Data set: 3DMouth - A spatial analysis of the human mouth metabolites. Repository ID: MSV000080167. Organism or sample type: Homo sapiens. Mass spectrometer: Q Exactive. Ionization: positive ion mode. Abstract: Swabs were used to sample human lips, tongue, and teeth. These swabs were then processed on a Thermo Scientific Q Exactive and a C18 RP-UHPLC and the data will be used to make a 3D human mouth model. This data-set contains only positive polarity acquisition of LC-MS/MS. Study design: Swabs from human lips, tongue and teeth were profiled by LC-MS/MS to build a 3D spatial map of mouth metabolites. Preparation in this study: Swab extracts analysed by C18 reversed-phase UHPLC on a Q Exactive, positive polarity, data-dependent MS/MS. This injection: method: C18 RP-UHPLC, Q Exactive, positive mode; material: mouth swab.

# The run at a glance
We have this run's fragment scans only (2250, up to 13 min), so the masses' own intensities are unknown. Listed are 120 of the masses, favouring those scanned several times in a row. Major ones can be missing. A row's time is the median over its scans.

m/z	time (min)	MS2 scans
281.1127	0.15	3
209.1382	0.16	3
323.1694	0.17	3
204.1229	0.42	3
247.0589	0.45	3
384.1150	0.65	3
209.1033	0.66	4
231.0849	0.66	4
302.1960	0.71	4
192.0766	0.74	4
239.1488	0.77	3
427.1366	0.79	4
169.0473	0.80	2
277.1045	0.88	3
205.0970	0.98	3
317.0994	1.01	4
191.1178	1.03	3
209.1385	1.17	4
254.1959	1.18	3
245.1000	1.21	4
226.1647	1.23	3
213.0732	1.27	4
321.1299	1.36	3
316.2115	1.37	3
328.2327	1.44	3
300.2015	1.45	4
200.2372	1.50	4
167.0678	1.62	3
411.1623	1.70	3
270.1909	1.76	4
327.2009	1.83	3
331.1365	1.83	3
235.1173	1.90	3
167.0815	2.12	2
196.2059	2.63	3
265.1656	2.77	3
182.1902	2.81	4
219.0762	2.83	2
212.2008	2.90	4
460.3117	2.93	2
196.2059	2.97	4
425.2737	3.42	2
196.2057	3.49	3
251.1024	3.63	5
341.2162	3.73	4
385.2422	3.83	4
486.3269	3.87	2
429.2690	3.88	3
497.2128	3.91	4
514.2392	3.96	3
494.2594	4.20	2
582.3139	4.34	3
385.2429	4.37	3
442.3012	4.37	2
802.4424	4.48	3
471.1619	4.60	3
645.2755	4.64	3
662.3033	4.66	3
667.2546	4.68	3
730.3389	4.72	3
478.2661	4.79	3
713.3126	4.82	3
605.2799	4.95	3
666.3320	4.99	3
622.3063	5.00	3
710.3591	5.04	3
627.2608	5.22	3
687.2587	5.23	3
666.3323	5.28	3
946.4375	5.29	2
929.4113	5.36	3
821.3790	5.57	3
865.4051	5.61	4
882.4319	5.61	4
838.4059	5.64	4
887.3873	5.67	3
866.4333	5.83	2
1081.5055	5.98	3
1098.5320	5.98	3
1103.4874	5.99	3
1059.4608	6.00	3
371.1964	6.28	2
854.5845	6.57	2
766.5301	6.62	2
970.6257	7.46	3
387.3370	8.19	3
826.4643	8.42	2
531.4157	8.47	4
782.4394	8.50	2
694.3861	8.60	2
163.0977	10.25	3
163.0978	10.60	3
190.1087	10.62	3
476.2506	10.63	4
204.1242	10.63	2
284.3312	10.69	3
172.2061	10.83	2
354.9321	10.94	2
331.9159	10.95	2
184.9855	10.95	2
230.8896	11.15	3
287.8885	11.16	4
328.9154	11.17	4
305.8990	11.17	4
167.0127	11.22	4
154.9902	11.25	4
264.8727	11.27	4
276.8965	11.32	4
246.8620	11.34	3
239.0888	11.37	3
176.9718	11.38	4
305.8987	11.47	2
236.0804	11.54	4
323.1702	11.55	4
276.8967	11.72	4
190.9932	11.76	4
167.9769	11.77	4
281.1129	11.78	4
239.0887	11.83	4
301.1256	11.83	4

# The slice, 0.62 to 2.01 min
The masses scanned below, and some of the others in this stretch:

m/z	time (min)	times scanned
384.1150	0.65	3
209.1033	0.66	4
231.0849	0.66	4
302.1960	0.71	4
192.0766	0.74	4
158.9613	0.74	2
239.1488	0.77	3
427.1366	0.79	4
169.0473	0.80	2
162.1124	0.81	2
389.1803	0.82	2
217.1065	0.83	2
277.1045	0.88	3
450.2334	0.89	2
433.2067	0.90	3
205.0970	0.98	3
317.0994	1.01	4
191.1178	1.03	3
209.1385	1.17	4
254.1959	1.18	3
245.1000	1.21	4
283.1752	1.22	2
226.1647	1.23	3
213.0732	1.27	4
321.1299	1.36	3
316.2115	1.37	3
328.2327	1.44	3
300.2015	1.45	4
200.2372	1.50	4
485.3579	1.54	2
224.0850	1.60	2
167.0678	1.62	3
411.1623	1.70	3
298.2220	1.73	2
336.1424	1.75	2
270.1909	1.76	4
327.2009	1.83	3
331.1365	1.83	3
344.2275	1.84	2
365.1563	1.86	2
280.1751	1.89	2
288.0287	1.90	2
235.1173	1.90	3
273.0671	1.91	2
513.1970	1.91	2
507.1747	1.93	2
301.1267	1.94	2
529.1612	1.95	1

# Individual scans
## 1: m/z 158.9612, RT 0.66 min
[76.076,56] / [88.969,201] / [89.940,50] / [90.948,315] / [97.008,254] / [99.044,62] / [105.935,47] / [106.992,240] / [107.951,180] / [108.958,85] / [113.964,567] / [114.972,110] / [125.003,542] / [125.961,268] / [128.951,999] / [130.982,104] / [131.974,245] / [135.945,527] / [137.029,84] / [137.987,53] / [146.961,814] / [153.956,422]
Likely inorganic or metal-containing ion.

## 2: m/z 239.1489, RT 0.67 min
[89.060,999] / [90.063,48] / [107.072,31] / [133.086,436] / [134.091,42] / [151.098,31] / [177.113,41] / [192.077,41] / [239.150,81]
[M+H]+ of C10H22O6, probably pentaethylene glycol, OCCOCCOCCOCCOCCO. Likely class: Organooxygen compounds.
Assigned peaks: 89.060 C4H9O2+ from *CCOCCO; 177.113 C8H17O4+ from *CCOCCOCCOCCO; 239.150 C10H23O6+ precursor
Structure candidates for C10H22O6 [M+H]+, most likely first: 82% pentaethylene glycol, OCCOCCOCCOCCOCCO; 18% something else

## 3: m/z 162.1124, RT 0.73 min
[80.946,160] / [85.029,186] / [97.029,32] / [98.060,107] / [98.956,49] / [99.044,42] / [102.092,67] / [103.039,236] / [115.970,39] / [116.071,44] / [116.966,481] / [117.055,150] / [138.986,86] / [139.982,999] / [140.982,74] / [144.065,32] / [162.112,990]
The ion is C7H16NO3+.

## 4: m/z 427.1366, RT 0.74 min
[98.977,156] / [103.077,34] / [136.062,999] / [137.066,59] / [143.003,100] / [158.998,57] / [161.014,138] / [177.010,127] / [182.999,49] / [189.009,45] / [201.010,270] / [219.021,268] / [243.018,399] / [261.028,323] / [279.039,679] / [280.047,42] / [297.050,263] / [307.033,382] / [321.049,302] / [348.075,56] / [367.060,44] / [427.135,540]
Ion formula probably C18H28KO9+. This ion alone may not settle the call. Some main peaks are unassigned, so the spectrum may be mixed.

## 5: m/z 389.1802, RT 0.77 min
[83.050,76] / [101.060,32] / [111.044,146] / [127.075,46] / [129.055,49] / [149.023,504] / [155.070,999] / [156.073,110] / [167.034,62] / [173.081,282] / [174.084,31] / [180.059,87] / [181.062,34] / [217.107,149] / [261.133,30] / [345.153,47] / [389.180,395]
[M+H]+ of C18H28O9; best candidate, uncertain: 1,4,7,14,17-pentaoxacyclotricosane-8,13,18,23-tetrone, O=C1CCCCC(=O)OCCOC(=O)CCCCC(=O)OCCOCCO1.
Assigned peaks: 83.050 C5H7O+; 111.044 C6H7O2+; 127.075 C7H11O2+; 129.055 C6H9O3+; 149.023 C8H5O3+; 167.034 C8H7O4+; 217.107 C10H17O5+; 345.153 C16H25O8+ loss of C2H4O; 389.180 C18H29O9+ precursor
Structure candidates for C18H28O9 [M+H]+, most likely first: 65% 1,4,7,14,17-pentaoxacyclotricosane-8,13,18,23-tetrone, O=C1CCCCC(=O)OCCOC(=O)CCCCC(=O)OCCOCCO1; 35% something else

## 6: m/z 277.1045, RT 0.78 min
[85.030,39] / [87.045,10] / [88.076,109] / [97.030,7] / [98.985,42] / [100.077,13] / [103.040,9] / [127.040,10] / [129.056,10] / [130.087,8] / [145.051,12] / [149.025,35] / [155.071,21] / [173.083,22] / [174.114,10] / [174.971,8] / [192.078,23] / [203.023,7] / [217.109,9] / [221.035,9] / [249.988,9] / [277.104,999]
The ion is C10H22KO6+. This ion alone may not settle the call.

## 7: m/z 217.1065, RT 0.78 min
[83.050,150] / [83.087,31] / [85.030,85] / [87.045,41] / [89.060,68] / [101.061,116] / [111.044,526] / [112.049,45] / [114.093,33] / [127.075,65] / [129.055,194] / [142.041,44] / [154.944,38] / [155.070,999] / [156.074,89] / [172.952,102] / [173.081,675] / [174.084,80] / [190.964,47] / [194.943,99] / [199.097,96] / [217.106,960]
Tentative formulas, best first: C10H17O5+, score 0.89. Top candidate: [M+H]+ of C10H16O5. If C10H17O5+: peaks explained: 199.097 C10H15O4+, 129.055 C6H9O3+, 127.075 C7H11O2+, 111.044 C6H7O2+, 89.060 C4H9O2+, 87.045 C4H7O2+.

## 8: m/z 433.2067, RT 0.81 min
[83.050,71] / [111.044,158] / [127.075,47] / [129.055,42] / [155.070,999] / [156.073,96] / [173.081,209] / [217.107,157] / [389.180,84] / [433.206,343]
[M+H]+ of C20H32O10; best candidate, uncertain: 1,4,7,14,17,20-hexaoxacyclohexacosane-8,13,21,26-tetrone, O=C1CCCCC(=O)OCCOCCOC(=O)CCCCC(=O)OCCOCCO1. Likely class: Carboxylic acids and derivatives.
Assigned peaks: 83.050 C5H7O+; 111.044 C6H7O2+; 127.075 C7H11O2+; 129.055 C6H9O3+; 217.107 C10H17O5+; 389.180 C18H29O9+ loss of C2H4O; 433.206 C20H33O10+ precursor
Structure candidates for C20H32O10 [M+H]+, most likely first: 67% 1,4,7,14,17,20-hexaoxacyclohexacosane-8,13,21,26-tetrone, O=C1CCCCC(=O)OCCOCCOC(=O)CCCCC(=O)OCCOCCO1; 33% something else

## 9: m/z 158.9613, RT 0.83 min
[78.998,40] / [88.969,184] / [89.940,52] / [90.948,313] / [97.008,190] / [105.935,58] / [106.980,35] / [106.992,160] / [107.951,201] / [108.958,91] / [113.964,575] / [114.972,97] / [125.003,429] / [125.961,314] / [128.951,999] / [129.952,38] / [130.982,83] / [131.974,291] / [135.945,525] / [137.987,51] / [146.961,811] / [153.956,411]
Likely inorganic or metal-containing ion.

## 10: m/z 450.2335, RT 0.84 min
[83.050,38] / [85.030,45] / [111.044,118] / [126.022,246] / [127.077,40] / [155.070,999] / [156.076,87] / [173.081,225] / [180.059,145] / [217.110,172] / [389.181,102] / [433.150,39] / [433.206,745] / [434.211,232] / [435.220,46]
[M+NH4]+ of C20H32O10, probably 1,4,7,14,17,20-hexaoxacyclohexacosane-8,13,21,26-tetrone, O=C1CCCCC(=O)OCCOCCOC(=O)CCCCC(=O)OCCOCCO1.
Assigned peaks: 111.044 C6H7O2+; 217.110 C13H15NO2+•; 389.181 C18H29O9+ loss of C2H7NO; 433.206 C20H33O10+ loss of NH3
Structure candidates for C20H32O10 [M+NH4]+, most likely first: 72% 1,4,7,14,17,20-hexaoxacyclohexacosane-8,13,21,26-tetrone, O=C1CCCCC(=O)OCCOCCOC(=O)CCCCC(=O)OCCOCCO1; 28% something else

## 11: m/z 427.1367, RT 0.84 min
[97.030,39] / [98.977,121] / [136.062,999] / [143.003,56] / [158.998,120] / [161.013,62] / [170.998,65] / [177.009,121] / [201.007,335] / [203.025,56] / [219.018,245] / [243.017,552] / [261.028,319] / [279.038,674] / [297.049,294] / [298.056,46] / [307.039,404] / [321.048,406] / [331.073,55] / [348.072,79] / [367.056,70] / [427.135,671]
Ion formula probably C18H28KO9+. This ion alone may not settle the call. Some main peaks are unassigned, so the spectrum may be mixed.

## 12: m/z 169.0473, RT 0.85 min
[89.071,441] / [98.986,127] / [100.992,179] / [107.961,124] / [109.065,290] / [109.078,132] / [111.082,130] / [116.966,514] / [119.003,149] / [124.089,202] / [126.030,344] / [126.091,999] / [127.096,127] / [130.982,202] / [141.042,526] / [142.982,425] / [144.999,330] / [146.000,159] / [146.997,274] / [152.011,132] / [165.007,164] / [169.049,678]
Small ions: 89.071 C3H9N2O+.

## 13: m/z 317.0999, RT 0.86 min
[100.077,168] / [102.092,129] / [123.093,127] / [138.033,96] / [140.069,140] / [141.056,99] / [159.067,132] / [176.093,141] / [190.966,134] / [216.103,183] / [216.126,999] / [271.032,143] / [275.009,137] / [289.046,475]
Small ions: 141.056 C7H9O3+, 123.093 C7H11N2+, 102.092 C5H12NO+.

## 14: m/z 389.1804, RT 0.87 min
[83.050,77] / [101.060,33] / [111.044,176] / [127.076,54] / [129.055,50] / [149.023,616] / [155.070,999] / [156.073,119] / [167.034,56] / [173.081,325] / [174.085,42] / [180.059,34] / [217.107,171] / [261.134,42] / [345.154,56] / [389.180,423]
[M+H]+ of C18H28O9; best candidate, uncertain: 1,4,7,14,17-pentaoxacyclotricosane-8,13,18,23-tetrone, O=C1CCCCC(=O)OCCOC(=O)CCCCC(=O)OCCOCCO1.
Assigned peaks: 83.050 C5H7O+; 111.044 C6H7O2+; 127.076 C7H11O2+; 129.055 C6H9O3+; 149.023 C8H5O3+; 167.034 C8H7O4+; 217.107 C10H17O5+; 261.134 C12H21O6+; 345.154 C16H25O8+ loss of C2H4O; 389.180 C18H29O9+ precursor
Structure candidates for C18H28O9 [M+H]+, most likely first: 65% 1,4,7,14,17-pentaoxacyclotricosane-8,13,18,23-tetrone, O=C1CCCCC(=O)OCCOC(=O)CCCCC(=O)OCCOCCO1; 35% something else

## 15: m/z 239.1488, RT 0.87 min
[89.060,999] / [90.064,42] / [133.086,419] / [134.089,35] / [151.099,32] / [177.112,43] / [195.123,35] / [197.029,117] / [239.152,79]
[M+H]+ of C10H22O6; a weak lead is pentaethylene glycol, OCCOCCOCCOCCOCCO or something close to it. This scan alone may not settle the call.
Assigned peaks: 89.060 C4H9O2+; 177.112 C8H17O4+ loss of C2H6O2; 239.152 C10H23O6+ precursor
Structure candidates for C10H22O6 [M+H]+, most likely first: 38% pentaethylene glycol, OCCOCCOCCOCCOCCO; 62% something else

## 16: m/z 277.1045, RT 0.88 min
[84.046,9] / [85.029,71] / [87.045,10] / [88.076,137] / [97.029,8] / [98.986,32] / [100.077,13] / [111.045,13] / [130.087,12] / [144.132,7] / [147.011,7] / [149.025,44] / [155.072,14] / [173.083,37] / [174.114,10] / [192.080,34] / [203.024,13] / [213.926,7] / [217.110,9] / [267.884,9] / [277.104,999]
Ion formula probably C10H22KO6+. This ion alone may not settle the call.

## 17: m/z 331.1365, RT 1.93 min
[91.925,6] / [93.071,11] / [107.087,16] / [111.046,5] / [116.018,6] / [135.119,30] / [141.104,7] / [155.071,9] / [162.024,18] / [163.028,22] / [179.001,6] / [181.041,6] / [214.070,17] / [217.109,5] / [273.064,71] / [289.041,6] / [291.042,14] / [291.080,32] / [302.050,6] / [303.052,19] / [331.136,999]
Ion formula probably C13H24NaO8+. This ion alone may not settle the call.

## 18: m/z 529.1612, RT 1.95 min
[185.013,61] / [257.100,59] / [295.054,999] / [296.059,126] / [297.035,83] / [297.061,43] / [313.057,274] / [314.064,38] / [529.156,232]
Tentative formulas, best first: C24H30N2NaO8S+, score 0.18.

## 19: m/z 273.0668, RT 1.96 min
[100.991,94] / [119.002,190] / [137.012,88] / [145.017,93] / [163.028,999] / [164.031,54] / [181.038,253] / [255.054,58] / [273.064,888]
Tentative formulas, best first: C7H18N2O5PS+, score 0.14.

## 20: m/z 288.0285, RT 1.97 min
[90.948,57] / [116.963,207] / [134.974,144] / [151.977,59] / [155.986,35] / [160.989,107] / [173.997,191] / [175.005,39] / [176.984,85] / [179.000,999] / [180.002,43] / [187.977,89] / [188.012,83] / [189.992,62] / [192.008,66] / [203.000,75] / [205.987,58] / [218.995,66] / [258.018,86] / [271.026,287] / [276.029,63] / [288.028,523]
Reads as iron adduct ion (FeC10H16O6+).

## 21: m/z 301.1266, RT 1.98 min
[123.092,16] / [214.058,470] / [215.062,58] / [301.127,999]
The ion is C12H22NaO7+. This ion alone may not settle the call.

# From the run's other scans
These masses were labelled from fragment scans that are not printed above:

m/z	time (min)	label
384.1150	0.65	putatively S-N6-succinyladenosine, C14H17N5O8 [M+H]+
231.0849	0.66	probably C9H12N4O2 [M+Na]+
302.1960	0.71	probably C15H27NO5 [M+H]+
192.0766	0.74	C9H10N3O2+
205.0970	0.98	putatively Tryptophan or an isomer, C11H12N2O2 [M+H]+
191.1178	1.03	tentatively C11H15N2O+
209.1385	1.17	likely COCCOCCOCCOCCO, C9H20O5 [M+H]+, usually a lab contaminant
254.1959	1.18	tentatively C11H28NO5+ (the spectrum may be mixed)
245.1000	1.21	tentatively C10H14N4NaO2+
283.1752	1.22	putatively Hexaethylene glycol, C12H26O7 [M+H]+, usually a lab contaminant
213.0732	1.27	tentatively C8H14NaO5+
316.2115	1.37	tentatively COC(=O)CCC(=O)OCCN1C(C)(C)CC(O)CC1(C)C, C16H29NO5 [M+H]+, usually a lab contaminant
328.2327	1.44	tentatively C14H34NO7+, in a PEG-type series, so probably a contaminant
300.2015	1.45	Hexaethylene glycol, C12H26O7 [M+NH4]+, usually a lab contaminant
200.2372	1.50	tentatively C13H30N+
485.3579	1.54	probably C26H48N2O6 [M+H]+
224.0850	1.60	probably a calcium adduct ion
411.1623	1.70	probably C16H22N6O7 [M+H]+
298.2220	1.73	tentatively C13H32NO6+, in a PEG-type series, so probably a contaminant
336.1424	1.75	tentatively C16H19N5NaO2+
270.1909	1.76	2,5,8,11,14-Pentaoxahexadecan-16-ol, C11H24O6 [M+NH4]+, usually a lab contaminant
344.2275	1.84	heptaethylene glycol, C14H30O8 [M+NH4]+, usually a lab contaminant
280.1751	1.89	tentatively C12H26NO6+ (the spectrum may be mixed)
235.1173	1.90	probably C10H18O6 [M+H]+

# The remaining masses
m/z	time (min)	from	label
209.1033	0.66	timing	probably [M+H]+ of the molecule that gives 231.0849 (C9H12N4O2)
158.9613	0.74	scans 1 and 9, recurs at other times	probably an inorganic or metal-containing ion (perhaps background, or a peak's tail)
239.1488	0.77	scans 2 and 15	likely pentaethylene glycol, C10H22O6 [M+H]+, usually a lab contaminant
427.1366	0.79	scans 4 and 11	tentatively C18H28KO9+ (the spectrum may be mixed)
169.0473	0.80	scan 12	unassigned
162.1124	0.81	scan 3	probably C7H16NO3+
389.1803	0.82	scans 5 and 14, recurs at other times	tentatively 1,4,7,14,17-pentaoxacyclotricosane-8,13,18,23-tetrone, C18H28O9 [M+H]+, usually a lab contaminant (perhaps background, or a peak's tail)
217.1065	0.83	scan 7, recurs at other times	unassigned (perhaps background, or a peak's tail)
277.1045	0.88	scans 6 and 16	probably C10H22KO6+
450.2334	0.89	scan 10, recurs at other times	likely 1,4,7,14,17,20-hexaoxacyclohexacosane-8,13,21,26-tetrone, C20H32O10 [M+NH4]+, usually a lab contaminant (perhaps background, or a peak's tail)
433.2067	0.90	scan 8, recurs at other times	tentatively 1,4,7,14,17,20-hexaoxacyclohexacosane-8,13,21,26-tetrone, C20H32O10 [M+H]+, usually a lab contaminant (perhaps background, or a peak's tail)
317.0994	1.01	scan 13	unassigned
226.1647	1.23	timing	probably [M+NH4]+ of the molecule that gives 209.1385 (likely COCCOCCOCCOCCO), usually a lab contaminant
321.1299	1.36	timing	probably [M+K]+ of the molecule that gives 300.2015 (Hexaethylene glycol), usually a lab contaminant
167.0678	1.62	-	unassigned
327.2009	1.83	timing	probably [M+H]+ of the molecule that gives 344.2275 (heptaethylene glycol), usually a lab contaminant
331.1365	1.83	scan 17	tentatively C13H24NaO8+
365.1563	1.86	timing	probably [M+K]+ of the molecule that gives 344.2275 (heptaethylene glycol), usually a lab contaminant
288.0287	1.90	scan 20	probably an iron adduct ion
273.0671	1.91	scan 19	unassigned
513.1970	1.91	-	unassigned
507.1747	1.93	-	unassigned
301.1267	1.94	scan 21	probably C12H22NaO7+
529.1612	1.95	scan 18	unassigned

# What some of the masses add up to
- At 0.66 min, 2 masses probably come from one molecule, C9H12N4O2: 231.0849 [M+Na]+ and 209.1033 [M+H]+.
- At 1.17 min, 2 masses probably come from one molecule, likely COCCOCCOCCOCCO (C9H20O5), usually a lab contaminant: 209.1385 [M+H]+ and 226.1647 [M+NH4]+.
- At 1.45 min, 2 masses probably come from one molecule, Hexaethylene glycol (C12H26O7), usually a lab contaminant: 300.2015 [M+NH4]+ and 321.1299 [M+K]+.
- At 1.84 min, 3 masses probably come from one molecule, heptaethylene glycol (C14H30O8), usually a lab contaminant: 344.2275 [M+NH4]+, 327.2009 [M+H]+ and 365.1563 [M+K]+.